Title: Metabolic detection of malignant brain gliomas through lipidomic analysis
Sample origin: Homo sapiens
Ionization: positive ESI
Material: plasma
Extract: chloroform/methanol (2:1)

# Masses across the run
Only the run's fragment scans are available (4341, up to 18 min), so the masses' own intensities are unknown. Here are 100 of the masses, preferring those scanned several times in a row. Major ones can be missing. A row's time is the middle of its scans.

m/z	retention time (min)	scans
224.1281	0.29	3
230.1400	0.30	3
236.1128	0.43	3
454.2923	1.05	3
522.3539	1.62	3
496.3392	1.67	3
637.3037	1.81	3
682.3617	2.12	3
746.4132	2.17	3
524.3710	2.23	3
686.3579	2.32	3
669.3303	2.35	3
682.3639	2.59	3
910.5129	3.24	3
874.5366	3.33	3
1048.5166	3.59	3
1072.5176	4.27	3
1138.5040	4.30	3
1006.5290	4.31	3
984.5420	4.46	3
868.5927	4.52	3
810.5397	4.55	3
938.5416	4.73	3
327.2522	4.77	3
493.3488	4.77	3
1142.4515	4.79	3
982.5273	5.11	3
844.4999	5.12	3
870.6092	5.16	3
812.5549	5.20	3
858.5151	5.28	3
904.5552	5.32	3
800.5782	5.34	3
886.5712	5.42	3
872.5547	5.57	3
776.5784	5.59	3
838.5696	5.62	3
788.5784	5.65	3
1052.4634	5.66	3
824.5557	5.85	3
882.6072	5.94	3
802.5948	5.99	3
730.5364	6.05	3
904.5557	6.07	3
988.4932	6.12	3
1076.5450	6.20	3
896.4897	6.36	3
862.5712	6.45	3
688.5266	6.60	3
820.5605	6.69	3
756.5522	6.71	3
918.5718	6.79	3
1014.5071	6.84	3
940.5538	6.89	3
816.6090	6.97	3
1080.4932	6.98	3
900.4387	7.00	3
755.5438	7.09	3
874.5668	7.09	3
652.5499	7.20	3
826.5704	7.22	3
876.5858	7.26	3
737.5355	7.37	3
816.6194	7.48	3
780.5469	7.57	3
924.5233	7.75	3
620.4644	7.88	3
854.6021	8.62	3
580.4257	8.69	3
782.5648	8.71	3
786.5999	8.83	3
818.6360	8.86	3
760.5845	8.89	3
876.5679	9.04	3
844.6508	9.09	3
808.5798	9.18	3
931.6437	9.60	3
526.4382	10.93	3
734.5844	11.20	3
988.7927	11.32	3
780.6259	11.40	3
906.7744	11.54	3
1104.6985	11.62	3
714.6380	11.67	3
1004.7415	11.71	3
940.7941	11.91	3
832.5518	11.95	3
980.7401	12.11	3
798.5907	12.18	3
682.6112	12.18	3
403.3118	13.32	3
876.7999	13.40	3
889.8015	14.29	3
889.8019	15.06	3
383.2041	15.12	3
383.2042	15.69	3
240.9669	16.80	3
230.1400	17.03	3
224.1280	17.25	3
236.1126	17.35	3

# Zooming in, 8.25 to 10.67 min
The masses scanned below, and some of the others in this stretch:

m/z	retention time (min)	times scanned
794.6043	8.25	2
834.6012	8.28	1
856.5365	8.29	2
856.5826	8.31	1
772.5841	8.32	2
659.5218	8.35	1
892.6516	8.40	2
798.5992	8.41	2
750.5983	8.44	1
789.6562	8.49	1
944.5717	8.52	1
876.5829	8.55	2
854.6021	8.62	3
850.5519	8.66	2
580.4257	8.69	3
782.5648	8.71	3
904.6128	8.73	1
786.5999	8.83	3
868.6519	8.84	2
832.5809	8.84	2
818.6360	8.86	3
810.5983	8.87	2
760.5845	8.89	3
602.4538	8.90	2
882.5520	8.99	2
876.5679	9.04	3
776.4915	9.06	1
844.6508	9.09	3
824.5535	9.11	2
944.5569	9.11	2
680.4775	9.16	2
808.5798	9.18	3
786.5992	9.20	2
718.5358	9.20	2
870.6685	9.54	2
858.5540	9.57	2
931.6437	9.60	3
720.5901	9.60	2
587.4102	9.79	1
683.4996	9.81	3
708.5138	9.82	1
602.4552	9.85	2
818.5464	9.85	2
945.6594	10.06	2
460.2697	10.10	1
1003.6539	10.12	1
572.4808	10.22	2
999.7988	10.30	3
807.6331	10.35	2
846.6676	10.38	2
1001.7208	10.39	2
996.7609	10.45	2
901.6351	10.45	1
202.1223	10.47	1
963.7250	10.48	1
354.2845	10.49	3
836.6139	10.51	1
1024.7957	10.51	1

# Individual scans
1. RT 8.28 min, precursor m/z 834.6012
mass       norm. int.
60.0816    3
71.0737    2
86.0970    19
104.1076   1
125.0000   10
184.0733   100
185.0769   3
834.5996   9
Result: Lipid: PC 40:6 (C48H84NO8P, [M+H]+).
Fragment ions:
- 834.5996 precursor
- 125.0000 C2H6O4P+
- 86.0970 C5H12N+

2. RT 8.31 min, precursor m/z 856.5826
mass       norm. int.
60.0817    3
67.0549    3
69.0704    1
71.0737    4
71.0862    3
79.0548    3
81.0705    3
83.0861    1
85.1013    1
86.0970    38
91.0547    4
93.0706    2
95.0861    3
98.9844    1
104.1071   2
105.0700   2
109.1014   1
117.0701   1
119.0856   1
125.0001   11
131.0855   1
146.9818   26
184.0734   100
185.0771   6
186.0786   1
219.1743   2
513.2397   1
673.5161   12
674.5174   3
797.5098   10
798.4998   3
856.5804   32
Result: Elutes with scan 1, and the two masses fit one molecule, C48H84NO8P, as [M+H]+ there and [M+Na]+ here. That would make the ion C48H84NNaO8P+.
Fragment ions:
- 856.5804 precursor
- 797.5098 C45H75NaO8P+ (loss of C3H9N)
- 146.9818 C2H5NaO4P+
- 86.0970 C5H12N+

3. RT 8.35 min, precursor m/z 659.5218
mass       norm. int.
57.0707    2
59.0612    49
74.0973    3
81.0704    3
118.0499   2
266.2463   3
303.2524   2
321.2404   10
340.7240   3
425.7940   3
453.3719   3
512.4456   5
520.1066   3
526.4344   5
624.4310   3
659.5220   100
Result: Ion formula C39H72NaO6+; adduct and structure open. This ion alone may not settle the call.

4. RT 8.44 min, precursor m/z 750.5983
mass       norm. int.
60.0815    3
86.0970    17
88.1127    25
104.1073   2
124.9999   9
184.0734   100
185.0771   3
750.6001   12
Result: Candidate ion formulas, none certain: C41H85NO8P+ 0.81. The first would be C41H84NO8P as [M+H]+. Assuming C41H85NO8P+: assigned ions: 124.9999 C2H6O4P+, 88.1127 C5H14N+, 86.0970 C5H12N+. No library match.

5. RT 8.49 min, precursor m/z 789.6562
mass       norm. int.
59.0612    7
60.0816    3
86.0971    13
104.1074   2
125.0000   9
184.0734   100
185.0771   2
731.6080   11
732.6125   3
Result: By mass alone: 86.0971 C5H12N+, 59.0612 C2H7N2+. No formula scored well. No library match.

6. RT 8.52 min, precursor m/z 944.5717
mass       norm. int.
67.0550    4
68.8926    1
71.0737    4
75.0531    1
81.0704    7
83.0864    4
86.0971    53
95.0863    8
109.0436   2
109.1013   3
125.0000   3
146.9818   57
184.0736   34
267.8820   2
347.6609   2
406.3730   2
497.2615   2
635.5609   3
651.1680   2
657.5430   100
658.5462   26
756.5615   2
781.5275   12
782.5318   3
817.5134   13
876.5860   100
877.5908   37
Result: By mass alone: 95.0863 C7H11+, 86.0971 C5H12N+, 81.0704 C6H9+. No formula scored well. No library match.

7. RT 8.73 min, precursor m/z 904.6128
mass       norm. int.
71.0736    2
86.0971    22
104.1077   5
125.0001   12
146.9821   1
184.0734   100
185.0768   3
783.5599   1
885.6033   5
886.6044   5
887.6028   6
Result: Likely formula C51H86NO10P ([M+H]+, ion C51H87NO10P+). (p = 0.72). Likely class: Glycerophospholipids.
Possible structures for C51H86NO10P [M+H]+ (probability):
- CCCCCCC=CCC=CCC=CCCCCCCCCC(=O)OCC(COP(=O)([O-])OCC[N+](C)(C)C)OC(=O)CCCC=CCC1C=CC(=O)C1C=CC(O)CCCCC (0.08)
- CCCCCCC=CCC=CCC=CCCCCCCCCC(=O)OC(COC(=O)CCCC=CCC1C=CC(=O)C1C=CC(O)CCCCC)COP(=O)([O-])OCC[N+](C)(C)C (0.06)
- something else (0.86)
Fragment ions:
- 125.0001 C2H6O4P+
- 104.1077 C5H14NO+
- 86.0971 C5H12N+

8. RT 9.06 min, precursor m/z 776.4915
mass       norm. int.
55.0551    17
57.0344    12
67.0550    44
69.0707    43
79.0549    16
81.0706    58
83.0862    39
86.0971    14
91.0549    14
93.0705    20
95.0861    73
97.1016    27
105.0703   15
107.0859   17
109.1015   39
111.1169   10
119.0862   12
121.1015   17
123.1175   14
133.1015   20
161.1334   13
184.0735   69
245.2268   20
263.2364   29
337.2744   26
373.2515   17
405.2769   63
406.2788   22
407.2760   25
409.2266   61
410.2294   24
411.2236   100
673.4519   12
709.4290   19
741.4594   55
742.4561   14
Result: Neutral losses: H2O + NH3 to 741.4594. By mass alone: 161.1334 C12H17+, 133.1015 C10H13+, 123.1175 C9H15+, 121.1015 C9H13+, 119.0862 C9H11+, 111.1169 C8H15+, 109.1015 C8H13+, 107.0859 C8H11+, 105.0703 C8H9+, 97.1016 C7H13+, 95.0861 C7H11+, 93.0705 C7H9+, 91.0549 C7H7+, 86.0971 C5H12N+, 83.0862 C6H11+, 81.0706 C6H9+, 79.0549 C6H7+, 69.0707 C5H9+, 67.0550 C5H7+, 57.0344 C3H5O+, 55.0551 C4H7+. No formula scored well. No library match.

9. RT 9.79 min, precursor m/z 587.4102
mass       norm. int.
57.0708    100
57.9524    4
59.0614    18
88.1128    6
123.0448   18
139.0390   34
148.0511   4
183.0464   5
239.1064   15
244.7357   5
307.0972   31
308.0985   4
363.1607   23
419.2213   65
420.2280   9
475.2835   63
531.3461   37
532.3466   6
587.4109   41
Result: By mass alone: 123.0448 C7H7O2+, 88.1128 C5H14N+, 59.0614 C2H7N2+, 57.0708 C4H9+. No formula scored well. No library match.

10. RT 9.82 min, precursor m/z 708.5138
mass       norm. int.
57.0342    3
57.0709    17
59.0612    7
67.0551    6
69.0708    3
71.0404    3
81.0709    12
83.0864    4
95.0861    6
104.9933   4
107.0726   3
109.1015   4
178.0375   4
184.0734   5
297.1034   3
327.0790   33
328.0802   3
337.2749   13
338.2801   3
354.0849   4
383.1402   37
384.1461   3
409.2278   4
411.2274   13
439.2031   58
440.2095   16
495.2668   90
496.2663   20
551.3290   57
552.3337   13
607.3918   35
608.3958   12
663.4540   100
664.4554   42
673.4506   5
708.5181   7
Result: By mass alone: 95.0861 C7H11+, 81.0709 C6H9+, 67.0551 C5H7+, 59.0612 C2H7N2+, 57.0709 C4H9+. No formula scored well. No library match.

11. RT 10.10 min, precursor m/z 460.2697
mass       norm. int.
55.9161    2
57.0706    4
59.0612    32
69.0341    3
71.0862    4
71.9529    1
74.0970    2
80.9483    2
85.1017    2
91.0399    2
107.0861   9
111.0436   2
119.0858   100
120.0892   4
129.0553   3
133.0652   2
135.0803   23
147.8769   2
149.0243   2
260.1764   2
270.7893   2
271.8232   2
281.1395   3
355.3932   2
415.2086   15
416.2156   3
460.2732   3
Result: By mass alone: 119.0858 C9H11+, 107.0861 C8H11+, 59.0612 C2H7N2+. No formula scored well. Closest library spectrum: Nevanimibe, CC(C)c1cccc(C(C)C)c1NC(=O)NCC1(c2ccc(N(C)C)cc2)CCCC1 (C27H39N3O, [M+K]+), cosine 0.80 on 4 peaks; too weak to name it.

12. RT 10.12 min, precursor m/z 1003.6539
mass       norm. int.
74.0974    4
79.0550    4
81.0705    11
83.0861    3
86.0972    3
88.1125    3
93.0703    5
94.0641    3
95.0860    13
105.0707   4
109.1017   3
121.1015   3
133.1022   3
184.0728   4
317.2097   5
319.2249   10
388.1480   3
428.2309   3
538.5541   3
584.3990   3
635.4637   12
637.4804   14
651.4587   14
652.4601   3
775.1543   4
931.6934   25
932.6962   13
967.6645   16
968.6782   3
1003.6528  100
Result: By mass alone: 133.1022 C10H13+, 121.1015 C9H13+, 109.1017 C8H13+, 105.0707 C8H9+, 95.0860 C7H11+, 93.0703 C7H9+, 88.1125 C5H14N+, 86.0972 C5H12N+, 83.0861 C6H11+, 81.0705 C6H9+, 79.0550 C6H7+, 74.0974 C4H12N+. No formula scored well. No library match.

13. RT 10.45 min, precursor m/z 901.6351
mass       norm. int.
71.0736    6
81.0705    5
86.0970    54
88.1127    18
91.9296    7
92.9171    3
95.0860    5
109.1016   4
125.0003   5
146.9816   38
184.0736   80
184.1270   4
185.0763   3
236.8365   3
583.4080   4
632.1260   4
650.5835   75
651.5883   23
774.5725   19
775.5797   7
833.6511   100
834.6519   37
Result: By mass alone: 95.0860 C7H11+, 88.1127 C5H14N+, 86.0970 C5H12N+, 81.0705 C6H9+. No formula scored well. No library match.

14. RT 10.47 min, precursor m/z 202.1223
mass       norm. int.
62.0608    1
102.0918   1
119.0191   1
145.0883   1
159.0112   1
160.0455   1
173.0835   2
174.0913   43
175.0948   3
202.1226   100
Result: Tentatively 6-ethoxy-2,4-dimethylquinoline, CCOc1ccc2nc(C)cc(C)c2c1 (C13H15NO, [M+H]+). (p = 0.66).
Possible structures for C13H15NO [M+H]+ (probability):
- 6-ethoxy-2,4-dimethylquinoline, CCOc1ccc2nc(C)cc(C)c2c1 (0.66)
- something else (0.34)
Fragment ions:
- 202.1226 precursor
- 174.0913 C11H12NO+ (loss of C2H4)

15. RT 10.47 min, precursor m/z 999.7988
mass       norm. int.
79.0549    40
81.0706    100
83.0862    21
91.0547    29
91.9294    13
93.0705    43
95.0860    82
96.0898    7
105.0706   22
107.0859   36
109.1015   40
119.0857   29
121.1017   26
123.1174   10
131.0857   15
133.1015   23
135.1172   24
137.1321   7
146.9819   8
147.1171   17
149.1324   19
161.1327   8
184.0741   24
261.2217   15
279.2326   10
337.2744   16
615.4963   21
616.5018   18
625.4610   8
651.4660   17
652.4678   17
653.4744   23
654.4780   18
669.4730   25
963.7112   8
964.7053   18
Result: Best ion formula, uncertain: C63H108NaO7+. (p = 0.74).
Fragment ions:
- 653.4744 C39H66NaO6+
- 651.4660 C41H63O6+
- 625.4610 C41H62NaO3+
- 279.2326 C18H31O2+
- 261.2217 C18H29O+
- 161.1327 C12H17+
- 149.1324 C11H17+
- 147.1171 C11H15+
- 137.1321 C10H17+
- 135.1172 C10H15+
- 133.1015 C10H13+
- 131.0857 C10H11+
- 123.1174 C9H15+
- 121.1017 C9H13+
- 119.0857 C9H11+
- 109.1015 C8H13+
- 107.0859 C8H11+
- 105.0706 C8H9+
- 95.0860 C7H11+
- 93.0705 C7H9+
- 91.0547 C7H7+
- 83.0862 C6H11+
- 81.0706 C6H9+
- 79.0549 C6H7+

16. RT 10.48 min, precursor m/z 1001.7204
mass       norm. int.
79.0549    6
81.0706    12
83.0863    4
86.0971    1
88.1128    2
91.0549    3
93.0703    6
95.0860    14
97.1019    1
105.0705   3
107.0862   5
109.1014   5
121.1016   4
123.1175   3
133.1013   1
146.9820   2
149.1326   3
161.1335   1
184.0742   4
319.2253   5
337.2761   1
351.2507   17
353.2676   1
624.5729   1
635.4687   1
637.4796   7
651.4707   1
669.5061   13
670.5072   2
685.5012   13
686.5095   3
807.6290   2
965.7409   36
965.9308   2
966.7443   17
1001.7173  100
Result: By mass alone: 149.1326 C11H17+, 123.1175 C9H15+, 121.1016 C9H13+, 109.1014 C8H13+, 107.0862 C8H11+, 105.0705 C8H9+, 95.0860 C7H11+, 93.0703 C7H9+, 91.0549 C7H7+, 83.0863 C6H11+, 81.0706 C6H9+, 79.0549 C6H7+. No formula scored well. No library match.

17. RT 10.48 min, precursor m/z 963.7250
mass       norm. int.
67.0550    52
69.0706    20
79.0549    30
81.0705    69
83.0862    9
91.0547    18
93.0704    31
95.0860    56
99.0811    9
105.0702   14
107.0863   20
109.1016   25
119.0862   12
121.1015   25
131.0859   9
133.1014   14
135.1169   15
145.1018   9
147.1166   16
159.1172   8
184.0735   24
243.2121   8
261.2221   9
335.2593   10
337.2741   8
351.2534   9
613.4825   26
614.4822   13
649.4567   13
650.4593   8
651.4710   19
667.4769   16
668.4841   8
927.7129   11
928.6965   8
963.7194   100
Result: Neutral losses: H2O + NH3 to 928.6965. By mass alone: 159.1172 C12H15+, 147.1166 C11H15+, 145.1018 C11H13+, 135.1169 C10H15+, 133.1014 C10H13+, 131.0859 C10H11+, 121.1015 C9H13+, 119.0862 C9H11+, 109.1016 C8H13+, 107.0863 C8H11+, 105.0702 C8H9+, 99.0811 C6H11O+, 95.0860 C7H11+, 93.0704 C7H9+, 91.0547 C7H7+, 83.0862 C6H11+, 81.0705 C6H9+, 79.0549 C6H7+, 69.0706 C5H9+, 67.0550 C5H7+. Often a marker: 91.0547 (benzyl or tropylium); isomers are possible. No formula scored well. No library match.

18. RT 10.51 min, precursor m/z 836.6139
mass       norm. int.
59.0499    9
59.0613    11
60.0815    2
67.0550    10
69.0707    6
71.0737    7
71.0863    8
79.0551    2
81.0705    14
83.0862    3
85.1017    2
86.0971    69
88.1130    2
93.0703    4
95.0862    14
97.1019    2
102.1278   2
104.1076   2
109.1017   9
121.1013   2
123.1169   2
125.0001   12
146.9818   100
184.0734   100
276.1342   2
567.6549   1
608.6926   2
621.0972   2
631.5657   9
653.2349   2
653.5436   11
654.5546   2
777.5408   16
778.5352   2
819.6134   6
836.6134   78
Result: Best ion formula, uncertain: C46H88NNaO8P+. (p = 0.85). Likely class: Glycerophospholipids. A better scan would help confirm this.
Fragment ions:
- 836.6134 precursor
- 777.5408 C43H79NaO8P+ (loss of C3H9N)
- 146.9818 C2H5NaO4P+
- 109.1017 C8H13+
- 95.0862 C7H11+
- 93.0703 C7H9+
- 86.0971 C5H12N+
- 81.0705 C6H9+
- 71.0863 C5H11+
- 69.0707 C5H9+
- 67.0550 C5H7+
- 59.0499 C3H7O+

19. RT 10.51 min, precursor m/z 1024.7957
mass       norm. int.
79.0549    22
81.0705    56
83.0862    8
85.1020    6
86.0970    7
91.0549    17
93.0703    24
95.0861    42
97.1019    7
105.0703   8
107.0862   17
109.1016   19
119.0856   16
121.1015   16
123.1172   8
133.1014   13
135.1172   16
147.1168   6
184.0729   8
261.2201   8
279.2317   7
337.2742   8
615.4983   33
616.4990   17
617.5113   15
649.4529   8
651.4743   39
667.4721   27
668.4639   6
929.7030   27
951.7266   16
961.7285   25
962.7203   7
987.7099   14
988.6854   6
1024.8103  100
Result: By mass alone: 147.1168 C11H15+, 135.1172 C10H15+, 133.1014 C10H13+, 123.1172 C9H15+, 121.1015 C9H13+, 119.0856 C9H11+, 109.1016 C8H13+, 107.0862 C8H11+, 105.0703 C8H9+, 97.1019 C7H13+, 95.0861 C7H11+, 93.0703 C7H9+, 91.0549 C7H7+, 86.0970 C5H12N+, 85.1020 C6H13+, 83.0862 C6H11+, 81.0705 C6H9+, 79.0549 C6H7+. Often a marker: 91.0549 (benzyl or tropylium); isomers are possible. No formula scored well. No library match.

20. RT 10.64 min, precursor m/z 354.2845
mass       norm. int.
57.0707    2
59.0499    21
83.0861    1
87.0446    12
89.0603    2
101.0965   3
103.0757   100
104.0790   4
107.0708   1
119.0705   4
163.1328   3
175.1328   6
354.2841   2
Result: Likely formula C17H36O6 ([M+NH4]+, ion C17H40NO6+). (p = 0.95). Likely class: Organooxygen compounds.
Possible structures for C17H36O6 [M+NH4]+ (probability):
- CCCCOCCOCCOCOCCOCCOCCCC (0.42)
- something else (0.58)
Fragment ions:
- 354.2841 precursor
- 175.1328 C9H19O3+
- 119.0705 C5H11O3+
- 103.0757 C5H11O2+
- 87.0446 C4H7O2+
- 59.0499 C3H7O+

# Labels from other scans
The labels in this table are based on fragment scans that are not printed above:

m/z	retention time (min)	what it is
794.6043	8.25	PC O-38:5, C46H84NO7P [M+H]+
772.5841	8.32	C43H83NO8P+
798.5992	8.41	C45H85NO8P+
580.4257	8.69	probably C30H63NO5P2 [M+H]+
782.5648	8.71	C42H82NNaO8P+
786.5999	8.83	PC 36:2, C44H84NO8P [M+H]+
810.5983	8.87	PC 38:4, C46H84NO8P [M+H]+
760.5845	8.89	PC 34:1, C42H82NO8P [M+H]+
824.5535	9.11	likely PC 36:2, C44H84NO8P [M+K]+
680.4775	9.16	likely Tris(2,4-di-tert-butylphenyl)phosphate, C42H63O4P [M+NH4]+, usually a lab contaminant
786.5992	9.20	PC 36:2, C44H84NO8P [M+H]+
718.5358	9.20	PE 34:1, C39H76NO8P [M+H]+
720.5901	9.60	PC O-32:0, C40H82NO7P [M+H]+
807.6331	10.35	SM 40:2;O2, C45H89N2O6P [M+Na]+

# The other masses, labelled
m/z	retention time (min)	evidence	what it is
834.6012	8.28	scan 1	PC 40:6, C48H84NO8P [M+H]+
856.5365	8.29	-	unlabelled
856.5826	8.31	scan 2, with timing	probably [M+Na]+ of the molecule that gives 834.6012 (PC 40:6)
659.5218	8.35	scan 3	probably C39H72NaO6+
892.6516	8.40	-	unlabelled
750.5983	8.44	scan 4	unlabelled
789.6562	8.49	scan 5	unlabelled
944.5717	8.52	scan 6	unlabelled
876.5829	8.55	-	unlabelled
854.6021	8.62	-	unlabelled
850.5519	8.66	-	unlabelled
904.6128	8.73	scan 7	probably C51H86NO10P [M+H]+
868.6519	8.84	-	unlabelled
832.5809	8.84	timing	probably [M+Na]+ of the molecule that gives 810.5983 (PC 38:4)
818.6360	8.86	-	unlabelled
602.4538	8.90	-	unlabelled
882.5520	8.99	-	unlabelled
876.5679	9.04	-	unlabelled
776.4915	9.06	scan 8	unlabelled
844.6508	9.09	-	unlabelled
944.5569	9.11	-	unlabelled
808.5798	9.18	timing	probably [M+Na]+ of the molecule that gives 786.5992 (PC 36:2)
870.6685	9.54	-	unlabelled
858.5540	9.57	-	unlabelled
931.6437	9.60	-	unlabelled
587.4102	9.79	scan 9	unlabelled
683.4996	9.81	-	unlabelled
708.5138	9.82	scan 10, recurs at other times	unlabelled (perhaps background, or a peak's tail)
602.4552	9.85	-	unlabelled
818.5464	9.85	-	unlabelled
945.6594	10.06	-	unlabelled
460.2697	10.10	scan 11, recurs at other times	unlabelled (perhaps background, or a peak's tail)
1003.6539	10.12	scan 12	unlabelled
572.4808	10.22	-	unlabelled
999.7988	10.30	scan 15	tentatively C63H108NaO7+
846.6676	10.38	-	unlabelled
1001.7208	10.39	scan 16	unlabelled
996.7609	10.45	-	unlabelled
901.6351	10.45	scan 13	unlabelled
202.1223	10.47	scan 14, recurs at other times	tentatively 6-ethoxy-2,4-dimethylquinoline, C13H15NO [M+H]+ (perhaps background, or a peak's tail)
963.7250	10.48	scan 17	unlabelled
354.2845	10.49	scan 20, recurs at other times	probably C17H36O6 [M+NH4]+ (perhaps background, or a peak's tail)
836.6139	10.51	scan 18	tentatively C46H88NNaO8P+
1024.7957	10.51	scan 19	unlabelled

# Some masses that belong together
- At 8.28 min, 2 masses probably come from one molecule, PC 40:6 (C48H84NO8P): 834.6012 [M+H]+ and 856.5826 [M+Na]+.
- At 8.87 min, 2 masses probably come from one molecule, PC 38:4 (C46H84NO8P): 810.5983 [M+H]+ and 832.5809 [M+Na]+.
- At 9.20 min, 2 masses probably come from one molecule, PC 36:2 (C44H84NO8P): 786.5992 [M+H]+ and 808.5798 [M+Na]+.